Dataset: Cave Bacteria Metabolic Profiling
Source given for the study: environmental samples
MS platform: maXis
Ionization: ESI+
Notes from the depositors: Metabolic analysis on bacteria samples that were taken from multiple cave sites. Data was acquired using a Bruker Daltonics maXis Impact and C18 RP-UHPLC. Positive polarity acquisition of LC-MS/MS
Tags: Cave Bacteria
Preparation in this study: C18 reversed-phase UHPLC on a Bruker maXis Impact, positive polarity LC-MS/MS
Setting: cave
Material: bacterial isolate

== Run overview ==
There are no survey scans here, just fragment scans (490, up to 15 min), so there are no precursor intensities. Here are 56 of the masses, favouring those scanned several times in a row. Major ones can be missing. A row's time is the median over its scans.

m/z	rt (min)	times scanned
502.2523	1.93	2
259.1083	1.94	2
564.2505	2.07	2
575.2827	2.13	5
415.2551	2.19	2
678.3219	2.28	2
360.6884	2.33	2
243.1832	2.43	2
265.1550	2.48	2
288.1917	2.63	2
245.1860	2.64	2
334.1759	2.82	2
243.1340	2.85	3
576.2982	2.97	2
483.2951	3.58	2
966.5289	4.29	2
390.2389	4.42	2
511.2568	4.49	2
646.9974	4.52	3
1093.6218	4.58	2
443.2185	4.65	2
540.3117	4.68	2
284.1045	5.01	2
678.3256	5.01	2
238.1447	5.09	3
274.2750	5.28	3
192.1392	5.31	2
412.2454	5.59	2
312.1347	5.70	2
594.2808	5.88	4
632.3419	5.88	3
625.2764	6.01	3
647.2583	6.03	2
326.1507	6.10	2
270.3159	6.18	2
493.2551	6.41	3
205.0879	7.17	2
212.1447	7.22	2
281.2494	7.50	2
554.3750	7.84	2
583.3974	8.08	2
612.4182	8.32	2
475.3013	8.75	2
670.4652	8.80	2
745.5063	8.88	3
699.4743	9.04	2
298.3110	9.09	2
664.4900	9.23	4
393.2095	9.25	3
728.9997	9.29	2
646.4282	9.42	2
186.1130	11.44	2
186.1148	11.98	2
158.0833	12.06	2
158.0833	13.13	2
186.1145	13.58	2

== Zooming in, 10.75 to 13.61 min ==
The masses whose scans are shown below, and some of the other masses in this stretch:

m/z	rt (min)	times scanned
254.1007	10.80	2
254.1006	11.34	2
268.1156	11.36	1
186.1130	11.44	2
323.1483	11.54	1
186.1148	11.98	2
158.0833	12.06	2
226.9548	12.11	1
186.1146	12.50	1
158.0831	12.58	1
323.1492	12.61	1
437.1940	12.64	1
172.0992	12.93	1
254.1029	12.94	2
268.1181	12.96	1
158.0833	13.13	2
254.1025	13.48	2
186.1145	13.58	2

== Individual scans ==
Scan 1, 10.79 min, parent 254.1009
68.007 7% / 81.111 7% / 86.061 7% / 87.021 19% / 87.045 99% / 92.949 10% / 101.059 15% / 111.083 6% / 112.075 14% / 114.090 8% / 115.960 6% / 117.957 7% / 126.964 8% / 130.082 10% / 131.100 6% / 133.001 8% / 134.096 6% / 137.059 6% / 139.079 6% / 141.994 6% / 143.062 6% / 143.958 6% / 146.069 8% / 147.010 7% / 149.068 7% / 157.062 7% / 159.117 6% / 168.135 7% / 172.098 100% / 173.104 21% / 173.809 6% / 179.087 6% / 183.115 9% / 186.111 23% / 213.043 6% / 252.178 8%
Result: Likely formula C10H17NO5 ([M+Na]+, ion C10H17NNaO5+). Class: Carboxylic acids and derivatives. This scan alone may not settle the call.
Assigned peaks:
- 86.061: C4H8NO+ (loss of C6H9NaO4)
- 87.045: C4H7O2+ (loss of C6H10NNaO3)
- 101.059: C5H9O2+ (loss of C5H8NNaO3)
- 112.075: C6H10NO+ (loss of C4H7NaO4)
- 114.090: C6H12NO+ (loss of C4H5NaO4)
- 126.964: C2NaO5+ (loss of C8H17N)
- 134.096: C9H12N+
- 172.098: C8H14NO3+ (loss of C2H3NaO2)
Structure candidates for C10H17NO5 [M+Na]+, most likely first:
- 2-[acetyl(2-acetyloxyethyl)amino]ethyl acetate, CC(=O)OCCN(CCOC(C)=O)C(C)=O: 0.37
- other: 0.63

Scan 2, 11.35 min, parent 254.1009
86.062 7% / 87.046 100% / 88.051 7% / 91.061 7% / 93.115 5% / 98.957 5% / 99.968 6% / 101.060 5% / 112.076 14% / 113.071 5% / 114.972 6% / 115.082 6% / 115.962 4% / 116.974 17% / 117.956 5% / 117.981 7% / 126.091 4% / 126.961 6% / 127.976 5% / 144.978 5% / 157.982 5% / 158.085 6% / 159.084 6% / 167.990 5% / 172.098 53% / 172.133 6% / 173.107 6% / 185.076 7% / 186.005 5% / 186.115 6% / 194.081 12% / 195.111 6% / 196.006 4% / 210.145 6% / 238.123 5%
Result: Likely formula C10H17NO5 ([M+Na]+, ion C10H17NNaO5+). Class: Carboxylic acids and derivatives. This scan alone may not settle the call.
Assigned peaks:
- 87.046: C4H7O2+ (loss of C6H10NNaO3)
- 101.060: C5H9O2+ (loss of C5H8NNaO3)
- 112.076: C6H10NO+ (loss of C4H7NaO4)
- 126.091: C7H12NO+ (loss of C3H5NaO4)
- 167.990: C4H3NNaO5+ (loss of C6H14)
- 172.098: C8H14NO3+ (loss of C2H3NaO2)
Structure candidates for C10H17NO5 [M+Na]+, most likely first:
- 2-[acetyl(2-acetyloxyethyl)amino]ethyl acetate, CC(=O)OCCN(CCOC(C)=O)C(C)=O: 0.37
- other: 0.63

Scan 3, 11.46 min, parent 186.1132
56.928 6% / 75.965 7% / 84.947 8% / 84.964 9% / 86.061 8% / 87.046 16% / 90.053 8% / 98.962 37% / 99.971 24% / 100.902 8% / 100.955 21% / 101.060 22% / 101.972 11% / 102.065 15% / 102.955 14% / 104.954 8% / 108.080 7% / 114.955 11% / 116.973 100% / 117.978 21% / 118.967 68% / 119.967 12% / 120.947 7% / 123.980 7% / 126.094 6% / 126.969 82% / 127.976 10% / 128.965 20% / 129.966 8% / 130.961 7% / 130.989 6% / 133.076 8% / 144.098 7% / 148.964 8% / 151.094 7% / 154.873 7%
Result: Best ion formula, uncertain: C9H16NO3+. The call may need more than this one scan. Some main peaks are unassigned, so the spectrum may be mixed.

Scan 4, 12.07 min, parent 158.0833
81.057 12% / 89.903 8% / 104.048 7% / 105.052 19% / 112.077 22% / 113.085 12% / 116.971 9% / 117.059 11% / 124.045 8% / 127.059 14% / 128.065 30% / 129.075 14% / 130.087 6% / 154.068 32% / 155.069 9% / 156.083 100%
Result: Precursor loses CH2O2 to 112.077. Fragments with one fitting formula: 112.077 C6H10NO+.

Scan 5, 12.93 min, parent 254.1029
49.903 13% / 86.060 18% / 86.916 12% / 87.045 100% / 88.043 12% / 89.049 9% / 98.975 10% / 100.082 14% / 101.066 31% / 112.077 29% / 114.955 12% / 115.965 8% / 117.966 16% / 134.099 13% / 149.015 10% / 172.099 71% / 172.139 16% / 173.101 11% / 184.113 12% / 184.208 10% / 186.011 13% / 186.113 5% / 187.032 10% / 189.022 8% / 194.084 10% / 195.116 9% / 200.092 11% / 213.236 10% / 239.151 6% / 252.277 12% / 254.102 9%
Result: Likely formula C10H17NO5 ([M+Na]+, ion C10H17NNaO5+). Class: Carboxylic acids and derivatives. This scan alone may not settle the call.
Assigned peaks:
- 86.060: C4H8NO+ (loss of C6H9NaO4)
- 87.045: C4H7O2+ (loss of C6H10NNaO3)
- 112.077: C6H10NO+ (loss of C4H7NaO4)
- 172.099: C8H14NO3+ (loss of C2H3NaO2)
- 186.113: C9H16NO3+ (loss of CHNaO2)
- 200.092: C9H14NO4+ (loss of CH3NaO)
- 254.102: C10H17NNaO5+ precursor
Structure candidates for C10H17NO5 [M+Na]+, most likely first:
- 2-[acetyl(2-acetyloxyethyl)amino]ethyl acetate, CC(=O)OCCN(CCOC(C)=O)C(C)=O: 0.32
- other: 0.68

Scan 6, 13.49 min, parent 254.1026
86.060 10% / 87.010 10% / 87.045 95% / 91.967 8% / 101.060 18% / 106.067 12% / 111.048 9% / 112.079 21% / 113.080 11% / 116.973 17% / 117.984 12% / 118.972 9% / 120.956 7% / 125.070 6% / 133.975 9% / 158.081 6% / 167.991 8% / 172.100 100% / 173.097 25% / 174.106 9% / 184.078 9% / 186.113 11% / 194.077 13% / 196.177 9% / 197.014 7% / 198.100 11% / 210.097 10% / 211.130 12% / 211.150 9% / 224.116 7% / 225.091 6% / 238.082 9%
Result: Best ion formula, uncertain: C10H17NNaO5+. This scan alone may not settle the call. Some main peaks are unassigned, so the spectrum may be mixed.

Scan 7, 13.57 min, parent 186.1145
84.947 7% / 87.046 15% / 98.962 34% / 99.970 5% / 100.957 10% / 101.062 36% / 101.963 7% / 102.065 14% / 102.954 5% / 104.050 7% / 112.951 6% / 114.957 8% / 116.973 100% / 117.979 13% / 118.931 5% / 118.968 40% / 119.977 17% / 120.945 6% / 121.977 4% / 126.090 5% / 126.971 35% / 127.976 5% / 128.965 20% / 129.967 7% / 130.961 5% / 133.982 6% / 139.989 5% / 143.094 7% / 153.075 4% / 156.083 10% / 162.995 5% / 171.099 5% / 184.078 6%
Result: Best ion formula, uncertain: C9H16NO3+. The call may need more than this one scan. Some main peaks are unassigned, so the spectrum may be mixed.

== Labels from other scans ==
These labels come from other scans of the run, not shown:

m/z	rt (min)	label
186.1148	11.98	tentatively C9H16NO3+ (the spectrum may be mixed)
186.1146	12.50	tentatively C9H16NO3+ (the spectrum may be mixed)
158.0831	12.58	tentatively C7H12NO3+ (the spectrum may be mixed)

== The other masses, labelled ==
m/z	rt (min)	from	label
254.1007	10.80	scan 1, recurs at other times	probably C10H17NO5 [M+Na]+ (perhaps background, or a peak's tail)
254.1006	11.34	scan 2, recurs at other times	probably C10H17NO5 [M+Na]+ (perhaps background, or a peak's tail)
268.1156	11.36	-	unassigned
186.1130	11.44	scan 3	tentatively C9H16NO3+ (the spectrum may be mixed)
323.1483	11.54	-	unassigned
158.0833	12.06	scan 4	unassigned
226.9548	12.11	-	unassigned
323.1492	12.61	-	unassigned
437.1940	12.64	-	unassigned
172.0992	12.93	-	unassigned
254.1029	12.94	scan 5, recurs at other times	probably C10H17NO5 [M+Na]+ (perhaps background, or a peak's tail)
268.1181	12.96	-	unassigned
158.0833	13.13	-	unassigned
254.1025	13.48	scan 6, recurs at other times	tentatively C10H17NNaO5+ (the spectrum may be mixed) (perhaps background, or a peak's tail)
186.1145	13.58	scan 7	tentatively C9H16NO3+ (the spectrum may be mixed)